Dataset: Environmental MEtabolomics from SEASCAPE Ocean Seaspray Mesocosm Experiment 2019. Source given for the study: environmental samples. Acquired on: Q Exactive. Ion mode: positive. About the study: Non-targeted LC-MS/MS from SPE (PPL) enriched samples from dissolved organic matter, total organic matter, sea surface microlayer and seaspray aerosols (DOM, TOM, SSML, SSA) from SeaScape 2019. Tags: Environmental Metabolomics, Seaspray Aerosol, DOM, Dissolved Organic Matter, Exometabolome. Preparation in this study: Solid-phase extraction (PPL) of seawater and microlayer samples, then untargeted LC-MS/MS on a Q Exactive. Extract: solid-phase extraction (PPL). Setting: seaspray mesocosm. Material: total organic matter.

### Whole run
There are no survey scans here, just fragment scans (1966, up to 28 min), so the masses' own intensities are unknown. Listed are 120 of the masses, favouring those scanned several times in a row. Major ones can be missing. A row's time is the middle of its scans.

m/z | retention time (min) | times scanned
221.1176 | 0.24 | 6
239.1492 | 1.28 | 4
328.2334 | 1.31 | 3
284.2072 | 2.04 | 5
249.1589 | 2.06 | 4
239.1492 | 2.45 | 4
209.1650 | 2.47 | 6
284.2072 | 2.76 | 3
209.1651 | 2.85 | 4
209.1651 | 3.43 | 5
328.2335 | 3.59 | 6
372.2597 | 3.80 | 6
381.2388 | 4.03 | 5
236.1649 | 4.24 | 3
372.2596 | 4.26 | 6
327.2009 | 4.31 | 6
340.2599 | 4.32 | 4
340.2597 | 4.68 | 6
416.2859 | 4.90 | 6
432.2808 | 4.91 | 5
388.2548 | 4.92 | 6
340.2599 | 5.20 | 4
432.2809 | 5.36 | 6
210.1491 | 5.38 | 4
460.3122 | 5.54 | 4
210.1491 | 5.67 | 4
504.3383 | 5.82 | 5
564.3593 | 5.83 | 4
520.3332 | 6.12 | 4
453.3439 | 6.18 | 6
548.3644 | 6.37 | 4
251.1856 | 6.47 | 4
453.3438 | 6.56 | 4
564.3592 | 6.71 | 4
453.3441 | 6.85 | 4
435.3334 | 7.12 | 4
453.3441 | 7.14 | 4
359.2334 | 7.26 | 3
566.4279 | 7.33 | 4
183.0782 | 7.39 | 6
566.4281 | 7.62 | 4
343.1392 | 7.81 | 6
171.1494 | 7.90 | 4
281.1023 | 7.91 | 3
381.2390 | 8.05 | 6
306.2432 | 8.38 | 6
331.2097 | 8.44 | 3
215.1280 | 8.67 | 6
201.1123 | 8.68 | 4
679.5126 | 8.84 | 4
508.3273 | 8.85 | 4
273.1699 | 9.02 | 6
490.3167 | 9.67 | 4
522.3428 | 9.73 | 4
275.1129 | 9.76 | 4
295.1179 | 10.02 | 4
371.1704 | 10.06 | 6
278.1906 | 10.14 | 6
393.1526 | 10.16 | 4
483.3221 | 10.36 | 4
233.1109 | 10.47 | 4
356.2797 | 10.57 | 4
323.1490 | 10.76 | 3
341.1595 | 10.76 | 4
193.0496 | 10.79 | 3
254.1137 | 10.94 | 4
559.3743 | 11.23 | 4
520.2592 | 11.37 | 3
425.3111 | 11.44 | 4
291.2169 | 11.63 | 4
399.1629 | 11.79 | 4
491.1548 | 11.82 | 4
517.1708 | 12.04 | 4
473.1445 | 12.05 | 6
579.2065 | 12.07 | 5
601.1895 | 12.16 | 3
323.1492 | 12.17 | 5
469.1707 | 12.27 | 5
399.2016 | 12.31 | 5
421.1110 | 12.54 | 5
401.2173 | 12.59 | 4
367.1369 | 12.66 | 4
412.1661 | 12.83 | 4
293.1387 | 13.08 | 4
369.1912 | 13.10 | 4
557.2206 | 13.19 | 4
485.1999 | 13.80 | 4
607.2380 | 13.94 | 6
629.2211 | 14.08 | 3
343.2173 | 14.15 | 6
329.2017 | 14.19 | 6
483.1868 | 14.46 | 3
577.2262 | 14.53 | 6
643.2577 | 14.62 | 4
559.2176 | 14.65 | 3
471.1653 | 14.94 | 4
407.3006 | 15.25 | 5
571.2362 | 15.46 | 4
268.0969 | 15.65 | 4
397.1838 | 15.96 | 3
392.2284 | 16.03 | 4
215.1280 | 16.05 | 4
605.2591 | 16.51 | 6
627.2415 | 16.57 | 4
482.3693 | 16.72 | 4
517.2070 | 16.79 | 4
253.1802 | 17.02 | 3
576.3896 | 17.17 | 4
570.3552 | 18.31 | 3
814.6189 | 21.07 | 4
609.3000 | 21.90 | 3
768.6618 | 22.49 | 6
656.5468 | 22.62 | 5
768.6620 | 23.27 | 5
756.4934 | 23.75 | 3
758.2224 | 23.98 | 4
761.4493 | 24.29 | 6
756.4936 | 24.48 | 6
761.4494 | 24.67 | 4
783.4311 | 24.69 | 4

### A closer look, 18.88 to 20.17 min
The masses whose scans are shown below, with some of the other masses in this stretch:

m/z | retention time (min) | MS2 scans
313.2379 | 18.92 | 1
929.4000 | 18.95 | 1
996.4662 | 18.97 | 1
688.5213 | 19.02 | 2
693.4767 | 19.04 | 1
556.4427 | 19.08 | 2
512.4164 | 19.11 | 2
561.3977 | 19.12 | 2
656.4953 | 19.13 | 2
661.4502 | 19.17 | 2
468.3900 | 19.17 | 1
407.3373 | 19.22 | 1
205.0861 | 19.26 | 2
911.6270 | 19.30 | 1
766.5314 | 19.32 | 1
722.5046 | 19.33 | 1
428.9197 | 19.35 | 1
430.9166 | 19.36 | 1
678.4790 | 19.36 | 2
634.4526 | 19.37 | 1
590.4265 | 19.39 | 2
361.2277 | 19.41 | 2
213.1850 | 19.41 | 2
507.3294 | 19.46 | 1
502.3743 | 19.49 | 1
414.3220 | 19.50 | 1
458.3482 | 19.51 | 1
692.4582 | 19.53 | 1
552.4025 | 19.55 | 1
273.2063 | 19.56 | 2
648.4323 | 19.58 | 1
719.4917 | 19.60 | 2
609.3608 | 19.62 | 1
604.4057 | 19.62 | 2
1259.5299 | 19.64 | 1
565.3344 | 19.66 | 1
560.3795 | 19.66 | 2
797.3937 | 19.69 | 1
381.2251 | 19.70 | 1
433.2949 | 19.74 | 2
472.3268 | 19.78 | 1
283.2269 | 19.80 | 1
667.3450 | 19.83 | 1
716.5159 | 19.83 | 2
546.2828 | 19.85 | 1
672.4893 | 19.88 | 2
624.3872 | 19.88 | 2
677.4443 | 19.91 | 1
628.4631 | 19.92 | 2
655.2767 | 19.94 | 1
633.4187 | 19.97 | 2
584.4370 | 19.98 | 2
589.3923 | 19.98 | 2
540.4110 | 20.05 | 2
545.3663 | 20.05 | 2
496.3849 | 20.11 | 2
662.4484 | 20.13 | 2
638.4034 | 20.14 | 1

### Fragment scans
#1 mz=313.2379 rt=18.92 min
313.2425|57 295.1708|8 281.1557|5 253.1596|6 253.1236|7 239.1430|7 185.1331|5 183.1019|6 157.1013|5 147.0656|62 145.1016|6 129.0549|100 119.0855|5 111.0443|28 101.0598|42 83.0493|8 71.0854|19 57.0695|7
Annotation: The ion is C18H33O4+. Estimated probability 1.00. Likely class: Fatty Acyls.
Peak formulas, by exact mass: 57.0695 C4H9+ | 71.0854 C5H11+ | 83.0493 C5H7O+ | 101.0598 C5H9O2+ | 111.0443 C6H7O2+ | 119.0855 C9H11+ | 129.0549 C6H9O3+ | 145.1016 C11H13+ | 147.0656 C6H11O4+ | 157.1013 C12H13+ | 183.1019 C10H15O3+

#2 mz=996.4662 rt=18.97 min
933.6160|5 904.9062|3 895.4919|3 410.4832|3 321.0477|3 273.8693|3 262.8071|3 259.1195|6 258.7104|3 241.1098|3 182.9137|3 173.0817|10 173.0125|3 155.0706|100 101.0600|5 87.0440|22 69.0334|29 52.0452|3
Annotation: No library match. Formula: undetermined. Low-mass fragments fit 155.0706 C8H11O3+, 101.0600 C5H9O2+, 87.0440 C4H7O2+, 69.0334 C4H5O+.

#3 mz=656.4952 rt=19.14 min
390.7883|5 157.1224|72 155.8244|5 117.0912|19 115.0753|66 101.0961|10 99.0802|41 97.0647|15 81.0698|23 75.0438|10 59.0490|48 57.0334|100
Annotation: Ion C33H70NO11+, likely [M+NH4]+ of C33H66O11; structure open. Estimated probability 0.96. Likely class: Organooxygen compounds.
Chance of each structure for C33H66O11 [M+NH4]+: C=CCOCC(C)OCC(C)OCC(C)OCC(C)OCC(C)OCC(C)OCC(C)OCC(C)OCC(C)OCC(C)O (in silico) (0.10) | C=CCOC(C)COC(C)COC(C)COC(C)COC(C)COC(C)COC(C)COC(C)COC(C)COC(C)CO (in silico) (0.08) | CCC(C)(C)C(=O)OCC(C)OCC(C)OCC(C)OCC(C)OCC(C)OCC(C)OCC(C)OCC(C)OCC(C)O (0.03) | C=CCOCCCOCCCOCCCOCCCOCCCOCCCOCCCOCCCOCCCOCC(C)O (0.03) | none of these (0.76)
Peak formulas, by exact mass: 57.0334 C3H5O+ | 59.0490 C3H7O+ | 75.0438 C3H7O2+ | 81.0698 C6H9+ | 97.0647 C6H9O+ | 99.0802 C6H11O+ | 101.0961 C6H13O+ | 115.0753 C6H11O2+ | 117.0912 C6H13O2+ | 157.1224 C9H17O2+

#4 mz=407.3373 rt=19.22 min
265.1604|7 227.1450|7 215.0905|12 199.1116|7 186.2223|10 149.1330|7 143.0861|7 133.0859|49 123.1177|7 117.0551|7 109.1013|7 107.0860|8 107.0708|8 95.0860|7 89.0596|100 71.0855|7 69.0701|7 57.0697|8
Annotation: Ion C22H47O6+, likely [M+H]+ of C22H46O6; structure open. Estimated probability 0.90.
Chance of each structure for C22H46O6 [M+H]+: Laureth-5, CCCCCCCCCCCCOCCOCCOCCOCCOCCO (0.35) | none of these (0.65)
Peak formulas, by exact mass: 57.0697 C4H9+ | 69.0701 C5H9+ | 71.0855 C5H11+ | 95.0860 C7H11+ | 107.0708 C4H11O3+ | 107.0860 C8H11+ | 109.1013 C8H13+ | 117.0551 C5H9O3+ | 123.1177 C9H15+ | 143.0861 C11H11+ | 149.1330 C11H17+

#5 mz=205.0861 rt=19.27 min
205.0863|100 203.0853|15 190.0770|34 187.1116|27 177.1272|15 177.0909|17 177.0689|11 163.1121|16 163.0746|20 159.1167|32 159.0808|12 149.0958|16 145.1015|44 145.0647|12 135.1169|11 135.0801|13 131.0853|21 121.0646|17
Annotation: The ion is C12H13O3+. Estimated probability 0.99.
Peak formulas, by exact mass: 121.0646 C8H9O+ | 131.0853 C10H11+ | 135.0801 C9H11O+ | 145.0647 C10H9O+ | 149.0958 C10H13O+ | 159.0808 C11H11O+ | 163.0746 C10H11O2+ | 177.0909 C11H13O2+ | 205.0863 precursor

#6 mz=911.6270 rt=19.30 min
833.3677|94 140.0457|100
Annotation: The ion is C45H92NaO16+. This ion alone may not settle the call.

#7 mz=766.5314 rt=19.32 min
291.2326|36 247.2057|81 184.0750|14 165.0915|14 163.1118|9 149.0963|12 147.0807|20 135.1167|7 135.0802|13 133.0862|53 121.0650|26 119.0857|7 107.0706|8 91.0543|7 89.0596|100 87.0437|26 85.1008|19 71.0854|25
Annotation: [M+NH4]+ of C39H72O13; a weak lead is CCCCCCCCCc1ccc(OCCOCCOCCOCCOCCOCCOCCOCCOCCOCCOCCOCCO)cc1 or something close to it. Estimated probability 0.52.
Chance of each structure for C39H72O13 [M+NH4]+: CCCCCCCCCc1ccc(OCCOCCOCCOCCOCCOCCOCCOCCOCCOCCOCCOCCO)cc1 (0.33) | CCCCCCC(C)(C)c1ccc(OCCOCCOCCOCCOCCOCCOCCOCCOCCOCCOCCOCCO)cc1 (0.04) | none of these (0.63)
Peak formulas, by exact mass: 71.0854 C5H11+ | 85.1008 C6H13+ | 87.0437 C4H7O2+ | 89.0596 C4H9O2+ | 91.0543 C7H7+ | 107.0706 C4H11O3+ | 119.0857 C9H11+ | 121.0650 C8H9O+ | 133.0862 C6H13O3+ | 135.0802 C9H11O+ | 135.1167 C10H15+ | 147.0807 C10H11O+ | 149.0963 C10H13O+ | 163.1118 C11H15O+ | 165.0915 C10H13O2+ | 184.0750 C12H10NO+ | 247.2057 C17H27O+ | 291.2326 C19H31O2+

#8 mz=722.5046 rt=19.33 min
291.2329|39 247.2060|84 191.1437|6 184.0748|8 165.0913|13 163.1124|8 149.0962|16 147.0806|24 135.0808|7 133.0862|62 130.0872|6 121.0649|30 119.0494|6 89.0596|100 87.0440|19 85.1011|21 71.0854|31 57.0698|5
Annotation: [M+NH4]+ of C37H68O12; a weak lead is CCCCCCCCCc1ccc(OCCOCCOCCOCCOCCOCCOCCOCCOCCOCCOCCO)cc1 or something close to it. Estimated probability 0.52. Likely class: Phenol ethers.
Chance of each structure for C37H68O12 [M+NH4]+: CCCCCCCCCc1ccc(OCCOCCOCCOCCOCCOCCOCCOCCOCCOCCOCCO)cc1 (0.37) | CCCCCCC(C)(C)c1ccc(OCCOCCOCCOCCOCCOCCOCCOCCOCCOCCOCCO)cc1 (0.11) | CCC(C)CCC(CC)c1ccc(OCCOCCOCCOCCOCCOCCOCCOCCOCCOCCOCCO)cc1 (0.06) | none of these (0.46)
Peak formulas, by exact mass: 57.0698 C4H9+ | 71.0854 C5H11+ | 85.1011 C6H13+ | 87.0440 C4H7O2+ | 89.0596 C4H9O2+ | 119.0494 C8H7O+ | 121.0649 C8H9O+ | 133.0862 C6H13O3+ | 135.0808 C9H11O+ | 147.0806 C10H11O+ | 149.0962 C10H13O+ | 163.1124 C11H15O+ | 165.0913 C10H13O2+ | 191.1437 C13H19O+ | 247.2060 C17H27O+ | 291.2329 C19H31O2+

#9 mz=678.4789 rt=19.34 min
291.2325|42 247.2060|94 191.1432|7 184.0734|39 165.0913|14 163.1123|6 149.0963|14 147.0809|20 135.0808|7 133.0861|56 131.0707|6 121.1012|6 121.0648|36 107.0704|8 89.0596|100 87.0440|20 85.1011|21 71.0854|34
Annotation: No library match. Formula candidates: C35H68NO11+ 0.62. If right, neutral C35H64O11, [M+NH4]+. If C35H68NO11+: assigned product ions: 291.2325 C19H31O2+, 247.2060 C17H27O+, 191.1432 C13H19O+, 165.0913 C10H13O2+, 163.1123 C11H15O+, 149.0963 C10H13O+, 147.0809 C10H11O+, 135.0808 C9H11O+, 133.0861 C6H13O3+, 131.0707 C6H11O3+, 121.1012 C9H13+, 121.0648 C8H9O+, 107.0704 C4H11O3+, 89.0596 C4H9O2+, 87.0440 C4H7O2+, 85.1011 C6H13+, 71.0854 C5H11+.

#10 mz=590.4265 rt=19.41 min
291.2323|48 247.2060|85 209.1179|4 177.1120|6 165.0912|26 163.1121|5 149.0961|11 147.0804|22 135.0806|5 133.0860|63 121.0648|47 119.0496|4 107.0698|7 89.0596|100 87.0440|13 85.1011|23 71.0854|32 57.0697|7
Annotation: [M+NH4]+ of C31H56O9; a weak lead is CCCCCCCCCc1ccc(OCCOCCOCCOCCOCCOCCOCCOCCO)cc1 or something close to it. Estimated probability 0.52. Likely class: Phenol ethers.
Chance of each structure for C31H56O9 [M+NH4]+: CCCCCCCCCc1ccc(OCCOCCOCCOCCOCCOCCOCCOCCO)cc1 (0.30) | CCCCCCC(C)(C)c1ccc(OCCOCCOCCOCCOCCOCCOCCOCCO)cc1 (0.20) | none of these (0.50)
Peak formulas, by exact mass: 57.0697 C4H9+ | 71.0854 C5H11+ | 85.1011 C6H13+ | 87.0440 C4H7O2+ | 107.0698 C4H11O3+ | 119.0496 C8H7O+ | 121.0648 C8H9O+ | 135.0806 C9H11O+ | 147.0804 C10H11O+ | 149.0961 C10H13O+ | 163.1121 C11H15O+ | 165.0912 C10H13O2+ | 209.1179 C12H17O3+ | 247.2060 C17H27O+ | 291.2323 C19H31O2+

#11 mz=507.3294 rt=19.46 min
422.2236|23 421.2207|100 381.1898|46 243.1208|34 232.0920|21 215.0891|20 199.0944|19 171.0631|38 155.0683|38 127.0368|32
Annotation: Ion C27H48NaO7+, likely [M+Na]+ of C27H48O7; structure open. Estimated probability 0.82.
Chance of each structure for C27H48O7 [M+Na]+: CCCCCCC(C)(C)c1ccc(OCCOCCOCCOCCOCCOCCO)cc1 (0.19) | CCC(C)(CC(C)(C)C)c1ccc(OCCOCCOCCOCCOCCOCCO)cc1 (in silico) (0.04) | CCCCCC(C)(CC)c1ccc(OCCOCCOCCOCCOCCOCCO)cc1 (0.03) | CCC(C)(C)CC(C)(C)c1ccc(OCCOCCOCCOCCOCCOCCO)cc1 (in silico) (0.03) | none of these (0.71)
Peak formulas, by exact mass: 127.0368 C4H8NaO3+ | 155.0683 C6H12NaO3+ | 171.0631 C6H12NaO4+ | 199.0944 C8H16NaO4+ | 215.0891 C8H16NaO5+ | 243.1208 C10H20NaO5+ | 381.1898 C18H30NaO7+ | 421.2207 C21H34NaO7+

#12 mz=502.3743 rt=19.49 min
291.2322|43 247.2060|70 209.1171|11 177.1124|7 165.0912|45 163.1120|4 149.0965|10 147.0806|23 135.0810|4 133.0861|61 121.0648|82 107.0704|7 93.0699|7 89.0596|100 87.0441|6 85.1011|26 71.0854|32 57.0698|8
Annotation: Elutes with scan 11, and the two masses fit one molecule, C27H48O7, as [M+Na]+ there and [M+NH4]+ here. [M+NH4]+ of C27H48O7; a weak lead is CCCCCCCCCc1ccc(OCCOCCOCCOCCOCCOCCO)cc1 or something close to it. Estimated probability 0.52. Likely class: Phenol ethers.
Chance of each structure for C27H48O7 [M+NH4]+: CCCCCCCCCc1ccc(OCCOCCOCCOCCOCCOCCO)cc1 (0.41) | CCCCCCC(C)(C)c1ccc(OCCOCCOCCOCCOCCOCCO)cc1 (0.15) | CCCCCCCCCc1ccccc1OCCOCCOCCOCCOCCOCCO (0.05) | none of these (0.39)
Peak formulas, by exact mass: 57.0698 C4H9+ | 71.0854 C5H11+ | 85.1011 C6H13+ | 87.0441 C4H7O2+ | 93.0699 C7H9+ | 107.0704 C4H11O3+ | 121.0648 C8H9O+ | 135.0810 C9H11O+ | 147.0806 C10H11O+ | 149.0965 C10H13O+ | 163.1120 C11H15O+ | 165.0912 C10H13O2+ | 209.1171 C12H17O3+ | 247.2060 C17H27O+

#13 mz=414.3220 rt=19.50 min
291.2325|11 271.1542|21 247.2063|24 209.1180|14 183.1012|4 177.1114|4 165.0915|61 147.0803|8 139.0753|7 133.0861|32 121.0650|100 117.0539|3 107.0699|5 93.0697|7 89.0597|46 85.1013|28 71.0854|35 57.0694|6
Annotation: [M+NH4]+ of C23H40O5; a weak lead is nonoxynol 4, CCCCCCCCCc1ccc(OCCOCCOCCOCCO)cc1 or something close to it. Estimated probability 0.51.
Peak formulas, by exact mass: 57.0694 C4H9+ | 71.0854 C5H11+ | 85.1013 C6H13+ | 93.0697 C7H9+ | 107.0699 C4H11O3+ | 121.0650 C8H9O+ | 139.0753 C8H11O2+ | 147.0803 C10H11O+ | 165.0915 C10H13O2+ | 183.1012 C10H15O3+ | 209.1180 C12H17O3+ | 271.1542 C14H23O5+

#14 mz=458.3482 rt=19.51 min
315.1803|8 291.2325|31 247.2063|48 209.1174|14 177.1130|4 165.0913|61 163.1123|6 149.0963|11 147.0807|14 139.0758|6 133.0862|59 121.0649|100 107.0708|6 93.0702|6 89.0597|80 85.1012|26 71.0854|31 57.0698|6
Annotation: Ion C25H48NO6+, likely [M+NH4]+ of C25H44O6; structure open. Estimated probability 0.97. Likely class: Benzene and substituted derivatives.
Chance of each structure for C25H44O6 [M+NH4]+: CCCCCCC(C)(C)c1ccc(OCCOCCOCCOCCOCCO)cc1 (0.28) | CCCCCCCCCc1ccc(OCCOCCOCCOCCOCCO)cc1 (0.14) | none of these (0.58)
Peak formulas, by exact mass: 57.0698 C4H9+ | 71.0854 C5H11+ | 85.1012 C6H13+ | 93.0702 C7H9+ | 107.0708 C4H11O3+ | 121.0649 C8H9O+ | 139.0758 C8H11O2+ | 147.0807 C10H11O+ | 149.0963 C10H13O+ | 163.1123 C11H15O+ | 165.0913 C10H13O2+ | 209.1174 C12H17O3+ | 247.2063 C17H27O+ | 315.1803 C16H27O6+

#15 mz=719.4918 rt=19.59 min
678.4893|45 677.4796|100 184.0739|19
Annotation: Tentative composition C36H72NaO12+. This ion alone may not settle the call. Estimated probability 0.78.
Peak formulas, by exact mass: 677.4796 C34H70NaO11+

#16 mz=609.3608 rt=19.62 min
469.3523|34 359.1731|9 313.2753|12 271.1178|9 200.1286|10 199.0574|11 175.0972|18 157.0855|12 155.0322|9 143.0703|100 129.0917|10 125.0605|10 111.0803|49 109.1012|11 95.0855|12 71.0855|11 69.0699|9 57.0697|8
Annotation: Ion C31H54NaO10+, likely [M+Na]+ of C31H54O10; structure open. A better scan would help confirm this. Estimated probability 0.89.
Chance of each structure for C31H54O10 [M+Na]+: CCCCCCCCc1ccc(OCCOCCOCCOCCOCCOCCOCCOCC(=O)OC)cc1 (0.13) | COC(=O)COCCOCCOCCOCCOCCOCCOCCOc1ccc(C(C)(C)CC(C)(C)C)cc1 (in silico) (0.06) | none of these (0.81)
Peak formulas, by exact mass: 57.0697 C4H9+ | 69.0699 C5H9+ | 71.0855 C5H11+ | 95.0855 C7H11+ | 109.1012 C8H13+ | 111.0803 C7H11O+ | 125.0605 C7H9O2+ | 129.0917 C7H13O2+ | 143.0703 C7H11O3+ | 155.0322 C5H8NaO4+ | 157.0855 C8H13O3+ | 175.0972 C8H15O4+ | 199.0574 C7H12NaO5+ | 271.1178 C13H19O6+ | 469.3523 C27H49O6+

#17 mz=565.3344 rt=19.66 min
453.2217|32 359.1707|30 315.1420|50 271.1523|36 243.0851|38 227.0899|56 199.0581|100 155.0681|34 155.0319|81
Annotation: Ion C29H50NaO9+, likely [M+Na]+ of C29H50O9; structure open. A better scan would help confirm this. Estimated probability 0.83.
Peak formulas, by exact mass: 155.0319 C5H8NaO4+ | 155.0681 C6H12NaO3+ | 199.0581 C7H12NaO5+ | 227.0899 C9H16NaO5+ | 271.1523 C12H24NaO5+ | 315.1420 C13H24NaO7+ | 359.1707 C17H27O8+

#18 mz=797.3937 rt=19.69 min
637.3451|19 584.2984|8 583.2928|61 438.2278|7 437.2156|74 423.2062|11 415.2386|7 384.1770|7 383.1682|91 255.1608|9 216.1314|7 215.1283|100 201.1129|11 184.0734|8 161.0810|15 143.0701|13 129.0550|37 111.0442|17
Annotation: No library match. Formula: undetermined. Low-mass fragments fit 161.0810 C7H13O4+, 143.0701 C7H11O3+, 129.0550 C6H9O3+, 111.0442 C6H7O2+.

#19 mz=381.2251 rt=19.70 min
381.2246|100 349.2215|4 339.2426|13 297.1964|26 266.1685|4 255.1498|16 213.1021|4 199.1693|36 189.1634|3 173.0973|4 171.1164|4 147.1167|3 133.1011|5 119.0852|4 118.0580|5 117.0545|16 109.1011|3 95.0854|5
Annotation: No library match. Formula: undetermined. Low-mass fragments fit 171.1164 C13H15+, 147.1167 C11H15+, 133.1011 C10H13+, 119.0852 C9H11+, 117.0545 C5H9O3+, 109.1011 C8H13+, 95.0854 C7H11+.

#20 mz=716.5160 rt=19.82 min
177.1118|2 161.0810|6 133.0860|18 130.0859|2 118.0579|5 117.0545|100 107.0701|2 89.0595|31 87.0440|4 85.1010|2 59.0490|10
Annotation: [M+NH4]+ of C35H70O13; a weak lead is CCCCCCCCCCCCOCCOCCOCCOCCOCCOCCOCCOCCOCCOCCOCC(=O)OC or something close to it. Estimated probability 0.64. Likely class: Carboxylic acids and derivatives.
Peak formulas, by exact mass: 59.0490 C3H7O+ | 89.0595 C4H9O2+ | 117.0545 C5H9O3+ | 133.0860 C6H13O3+ | 161.0810 C7H13O4+

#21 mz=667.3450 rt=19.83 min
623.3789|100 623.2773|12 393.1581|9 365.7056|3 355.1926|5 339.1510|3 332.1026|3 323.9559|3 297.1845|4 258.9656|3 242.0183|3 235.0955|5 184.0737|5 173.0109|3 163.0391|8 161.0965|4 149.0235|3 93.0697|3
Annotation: Tentative composition C36H52NaO10+. A better scan would help confirm this.

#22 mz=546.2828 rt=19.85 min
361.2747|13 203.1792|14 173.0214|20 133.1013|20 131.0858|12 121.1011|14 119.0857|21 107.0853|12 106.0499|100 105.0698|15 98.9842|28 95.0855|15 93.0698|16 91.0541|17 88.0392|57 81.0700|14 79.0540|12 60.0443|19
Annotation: Tentatively the lipid LPS 20:4 (C26H44NO9P, [M+H]+). Estimated probability 0.58.
Peak formulas, by exact mass: 60.0443 C2H6NO+ | 79.0540 C6H7+ | 81.0700 C6H9+ | 88.0392 C3H6NO2+ | 91.0541 C7H7+ | 93.0698 C7H9+ | 95.0855 C7H11+ | 98.9842 H4O4P+ | 105.0698 C8H9+ | 106.0499 C3H8NO3+ | 107.0853 C8H11+ | 119.0857 C9H11+ | 121.1011 C9H13+ | 131.0858 C10H11+ | 133.1013 C10H13+ | 173.0214 C3H10O6P+ | 203.1792 C15H23+ | 361.2747 C23H37O3+

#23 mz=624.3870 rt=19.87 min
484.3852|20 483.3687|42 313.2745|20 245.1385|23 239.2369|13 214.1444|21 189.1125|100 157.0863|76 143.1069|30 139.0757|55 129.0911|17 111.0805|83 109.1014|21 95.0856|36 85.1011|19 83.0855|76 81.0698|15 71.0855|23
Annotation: Tentatively the lipid PE 25:1;O2 (C30H58NO10P, [M+H]+). Estimated probability 0.52.
Peak formulas, by exact mass: 71.0855 C5H11+ | 81.0698 C6H9+ | 83.0855 C6H11+ | 85.1011 C6H13+ | 95.0856 C7H11+ | 109.1014 C8H13+ | 111.0805 C7H11O+ | 129.0911 C7H13O2+ | 139.0757 C8H11O2+ | 143.1069 C8H15O2+ | 157.0863 C8H13O3+ | 189.1125 C9H17O4+ | 214.1444 C11H20NO3+ | 239.2369 C16H31O+ | 245.1385 C12H21O5+ | 313.2745 C19H37O3+ | 483.3687 C28H51O6+

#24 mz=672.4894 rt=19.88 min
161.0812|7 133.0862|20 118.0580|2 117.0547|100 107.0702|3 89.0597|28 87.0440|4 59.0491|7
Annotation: [M+NH4]+ of C33H66O12; a weak lead is CCCCCCCCCCCCOCCOCCOCCOCCOCCOCCOCCOCCOCCOCC(=O)OC or something close to it. Estimated probability 0.69. Likely class: Carboxylic acids and derivatives.
Peak formulas, by exact mass: 59.0491 C3H7O+ | 87.0440 C4H7O2+ | 89.0597 C4H9O2+ | 117.0547 C5H9O3+ | 133.0862 C6H13O3+ | 161.0812 C7H13O4+

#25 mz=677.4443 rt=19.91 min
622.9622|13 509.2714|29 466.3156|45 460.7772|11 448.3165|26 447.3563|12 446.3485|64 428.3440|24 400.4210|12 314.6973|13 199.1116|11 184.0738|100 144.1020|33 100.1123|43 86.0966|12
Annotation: Appears at about the same time as scan 24, and the two masses fit one molecule, C33H66O12, as [M+NH4]+ there and [M+Na]+ here. From this scan alone: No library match. Formula: undetermined. Low-mass fragments fit 144.1020 C7H14NO2+, 100.1123 C6H14N+, 86.0966 C5H12N+.

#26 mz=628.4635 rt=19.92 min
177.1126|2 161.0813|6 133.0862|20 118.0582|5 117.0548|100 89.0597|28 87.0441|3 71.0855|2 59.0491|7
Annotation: [M+NH4]+ of C31H62O11; a weak lead is CCCCCCCCCCCCOCCOCCOCCOCCOCCOCCOCCOCCOCC(=O)OC or something close to it. Estimated probability 0.67. Likely class: Carboxylic acids and derivatives.
Peak formulas, by exact mass: 59.0491 C3H7O+ | 89.0597 C4H9O2+ | 117.0548 C5H9O3+ | 133.0862 C6H13O3+ | 161.0813 C7H13O4+

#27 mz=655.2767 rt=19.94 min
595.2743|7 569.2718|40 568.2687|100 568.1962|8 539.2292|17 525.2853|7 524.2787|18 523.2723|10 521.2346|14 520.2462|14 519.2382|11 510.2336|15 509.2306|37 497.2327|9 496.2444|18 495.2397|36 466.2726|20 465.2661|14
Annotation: Tentative composition C36H39N4O8+. A better scan would help confirm this. Estimated probability 0.72.
Peak formulas, by exact mass: 465.2661 C30H33N4O+ | 466.2726 C30H34N4O+• | 509.2306 C31H31N3O4+• | 521.2346 C35H29N4O+ | 525.2853 C32H37N4O3+ | 539.2292 C31H31N4O5+ | 568.1962 C33H30NO8+ | 568.2687 C35H38NO6+

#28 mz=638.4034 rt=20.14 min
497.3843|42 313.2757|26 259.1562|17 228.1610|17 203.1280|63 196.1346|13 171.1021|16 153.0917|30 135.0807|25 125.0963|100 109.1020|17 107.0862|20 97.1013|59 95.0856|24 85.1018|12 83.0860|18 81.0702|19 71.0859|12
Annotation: Tentatively the lipid PE 26:1;O2 (C31H60NO10P, [M+H]+). Estimated probability 0.92.
Peak formulas, by exact mass: 71.0859 C5H11+ | 81.0702 C6H9+ | 83.0860 C6H11+ | 85.1018 C6H13+ | 95.0856 C7H11+ | 97.1013 C7H13+ | 107.0862 C8H11+ | 109.1020 C8H13+ | 125.0963 C8H13O+ | 135.0807 C9H11O+ | 153.0917 C9H13O2+ | 171.1021 C9H15O3+ | 203.1280 C10H19O4+ | 259.1562 C16H21NO2+• | 313.2757 C22H35N+• | 497.3843 C29H53O6+

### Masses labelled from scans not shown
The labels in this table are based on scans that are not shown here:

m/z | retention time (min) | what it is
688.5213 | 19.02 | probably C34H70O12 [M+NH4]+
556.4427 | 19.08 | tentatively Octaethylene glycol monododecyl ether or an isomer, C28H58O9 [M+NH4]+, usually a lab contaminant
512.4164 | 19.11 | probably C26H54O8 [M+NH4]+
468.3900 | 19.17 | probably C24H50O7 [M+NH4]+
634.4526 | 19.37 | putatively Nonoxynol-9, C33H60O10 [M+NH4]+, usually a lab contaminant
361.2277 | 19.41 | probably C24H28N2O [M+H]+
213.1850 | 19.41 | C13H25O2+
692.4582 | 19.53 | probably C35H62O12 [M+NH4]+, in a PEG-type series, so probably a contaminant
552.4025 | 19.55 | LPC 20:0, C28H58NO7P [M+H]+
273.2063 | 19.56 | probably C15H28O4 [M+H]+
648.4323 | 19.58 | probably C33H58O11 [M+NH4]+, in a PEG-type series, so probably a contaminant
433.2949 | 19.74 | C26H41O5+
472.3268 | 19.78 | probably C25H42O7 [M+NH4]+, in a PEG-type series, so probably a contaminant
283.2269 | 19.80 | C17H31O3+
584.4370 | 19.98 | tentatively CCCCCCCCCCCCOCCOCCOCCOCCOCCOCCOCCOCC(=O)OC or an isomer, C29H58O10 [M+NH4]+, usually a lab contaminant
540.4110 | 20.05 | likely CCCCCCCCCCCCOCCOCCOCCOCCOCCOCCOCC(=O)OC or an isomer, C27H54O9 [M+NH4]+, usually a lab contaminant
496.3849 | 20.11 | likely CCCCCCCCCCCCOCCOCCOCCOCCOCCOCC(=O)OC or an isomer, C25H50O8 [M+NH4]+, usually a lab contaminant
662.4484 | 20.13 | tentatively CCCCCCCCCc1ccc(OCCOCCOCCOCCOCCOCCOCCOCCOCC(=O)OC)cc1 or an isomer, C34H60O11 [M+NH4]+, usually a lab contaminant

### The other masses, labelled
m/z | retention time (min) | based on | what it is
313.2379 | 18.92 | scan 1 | C18H33O4+
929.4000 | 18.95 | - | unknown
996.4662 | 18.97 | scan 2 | unknown
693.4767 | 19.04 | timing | probably [M+Na]+ of the molecule that gives 688.5213 (C34H70O12)
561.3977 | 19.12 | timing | probably [M+Na]+ of the molecule that gives 556.4427 (tentatively Octaethylene glycol monododecyl ether or an isomer), usually a lab contaminant
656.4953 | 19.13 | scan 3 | probably C33H66O11 [M+NH4]+
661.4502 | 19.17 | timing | probably [M+Na]+ of the molecule that gives 656.4953 (C33H66O11)
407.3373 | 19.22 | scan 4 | probably C22H46O6 [M+H]+
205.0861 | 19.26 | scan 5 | C12H13O3+
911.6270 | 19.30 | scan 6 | probably C45H92NaO16+
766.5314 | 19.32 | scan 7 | tentatively CCCCCCCCCc1ccc(OCCOCCOCCOCCOCCOCCOCCOCCOCCOCCOCCOCCO)cc1 or an isomer, C39H72O13 [M+NH4]+, usually a lab contaminant
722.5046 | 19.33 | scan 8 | tentatively CCCCCCCCCc1ccc(OCCOCCOCCOCCOCCOCCOCCOCCOCCOCCOCCO)cc1 or an isomer, C37H68O12 [M+NH4]+, usually a lab contaminant
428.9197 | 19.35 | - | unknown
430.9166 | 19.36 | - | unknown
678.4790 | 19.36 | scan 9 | unknown
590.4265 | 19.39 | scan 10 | tentatively CCCCCCCCCc1ccc(OCCOCCOCCOCCOCCOCCOCCOCCO)cc1 or an isomer, C31H56O9 [M+NH4]+, usually a lab contaminant
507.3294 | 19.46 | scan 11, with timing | probably [M+Na]+ of the molecule that gives 502.3743 (tentatively CCCCCCCCCc1ccc(OCCOCCOCCOCCOCCOCCO)cc1 or an isomer), usually a lab contaminant
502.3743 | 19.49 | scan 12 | tentatively CCCCCCCCCc1ccc(OCCOCCOCCOCCOCCOCCO)cc1 or an isomer, C27H48O7 [M+NH4]+, usually a lab contaminant
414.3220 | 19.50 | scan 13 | tentatively nonoxynol 4 or an isomer, C23H40O5 [M+NH4]+, usually a lab contaminant
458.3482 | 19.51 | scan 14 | probably C25H44O6 [M+NH4]+
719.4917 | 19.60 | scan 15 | tentatively C36H72NaO12+
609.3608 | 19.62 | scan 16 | probably C31H54O10 [M+Na]+
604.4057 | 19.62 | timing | probably [M+NH4]+ of the molecule that gives 609.3608 (C31H54O10)
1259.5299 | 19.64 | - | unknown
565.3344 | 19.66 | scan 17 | probably C29H50O9 [M+Na]+
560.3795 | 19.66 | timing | probably [M+NH4]+ of the molecule that gives 565.3344 (C29H50O9)
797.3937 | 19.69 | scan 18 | unknown
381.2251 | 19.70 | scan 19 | unknown
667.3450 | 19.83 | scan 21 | tentatively C36H52NaO10+
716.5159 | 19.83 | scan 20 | tentatively CCCCCCCCCCCCOCCOCCOCCOCCOCCOCCOCCOCCOCCOCCOCC(=O)OC or an isomer, C35H70O13 [M+NH4]+, usually a lab contaminant
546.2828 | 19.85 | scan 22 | tentatively LPS 20:4, C26H44NO9P [M+H]+
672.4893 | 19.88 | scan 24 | tentatively CCCCCCCCCCCCOCCOCCOCCOCCOCCOCCOCCOCCOCCOCC(=O)OC or an isomer, C33H66O12 [M+NH4]+, usually a lab contaminant
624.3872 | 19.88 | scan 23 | tentatively PE 25:1;O2, C30H58NO10P [M+H]+
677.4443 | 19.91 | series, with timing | probably [M+Na]+ of the molecule that gives 672.4893 (C33H66O12), usually a lab contaminant
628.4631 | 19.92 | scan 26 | tentatively CCCCCCCCCCCCOCCOCCOCCOCCOCCOCCOCCOCCOCC(=O)OC or an isomer, C31H62O11 [M+NH4]+, usually a lab contaminant
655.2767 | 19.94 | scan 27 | tentatively C36H39N4O8+
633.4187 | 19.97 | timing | probably [M+Na]+ of the molecule that gives 628.4631 (C31H62O11), usually a lab contaminant
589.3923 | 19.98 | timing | probably [M+Na]+ of the molecule that gives 584.4370 (tentatively CCCCCCCCCCCCOCCOCCOCCOCCOCCOCCOCCOCC(=O)OC or an isomer), usually a lab contaminant
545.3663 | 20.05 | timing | probably [M+Na]+ of the molecule that gives 540.4110 (likely CCCCCCCCCCCCOCCOCCOCCOCCOCCOCCOCC(=O)OC or an isomer), usually a lab contaminant
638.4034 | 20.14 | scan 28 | tentatively PE 26:1;O2, C31H60NO10P [M+H]+

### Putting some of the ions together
- At 19.02 min, 2 masses probably come from one molecule, C34H70O12: 688.5213 [M+NH4]+ and 693.4767 [M+Na]+.
- At 19.08 min, 2 masses probably come from one molecule, tentatively Octaethylene glycol monododecyl ether or an isomer (C28H58O9), usually a lab contaminant: 556.4427 [M+NH4]+ and 561.3977 [M+Na]+.
- At 19.13 min, 2 masses probably come from one molecule, C33H66O11: 656.4953 [M+NH4]+ and 661.4502 [M+Na]+.
- At 19.49 min, 2 masses probably come from one molecule, tentatively CCCCCCCCCc1ccc(OCCOCCOCCOCCOCCOCCO)cc1 or an isomer (C27H48O7), usually a lab contaminant: 502.3743 [M+NH4]+ and 507.3294 [M+Na]+.
- At 19.62 min, 2 masses probably come from one molecule, C31H54O10: 609.3608 [M+Na]+ and 604.4057 [M+NH4]+.
- At 19.66 min, 2 masses probably come from one molecule, C29H50O9: 565.3344 [M+Na]+ and 560.3795 [M+NH4]+.
- At 19.88 min, 2 masses probably come from one molecule, tentatively CCCCCCCCCCCCOCCOCCOCCOCCOCCOCCOCCOCCOCCOCC(=O)OC or an isomer (C33H66O12), usually a lab contaminant: 672.4893 [M+NH4]+ and 677.4443 [M+Na]+.
- At 19.92 min, 2 masses probably come from one molecule, tentatively CCCCCCCCCCCCOCCOCCOCCOCCOCCOCCOCCOCCOCC(=O)OC or an isomer (C31H62O11), usually a lab contaminant: 628.4631 [M+NH4]+ and 633.4187 [M+Na]+.
- At 19.98 min, 2 masses probably come from one molecule, tentatively CCCCCCCCCCCCOCCOCCOCCOCCOCCOCCOCCOCC(=O)OC or an isomer (C29H58O10), usually a lab contaminant: 584.4370 [M+NH4]+ and 589.3923 [M+Na]+.
- At 20.05 min, 2 masses probably come from one molecule, likely CCCCCCCCCCCCOCCOCCOCCOCCOCCOCCOCC(=O)OC or an isomer (C27H54O9), usually a lab contaminant: 540.4110 [M+NH4]+ and 545.3663 [M+Na]+.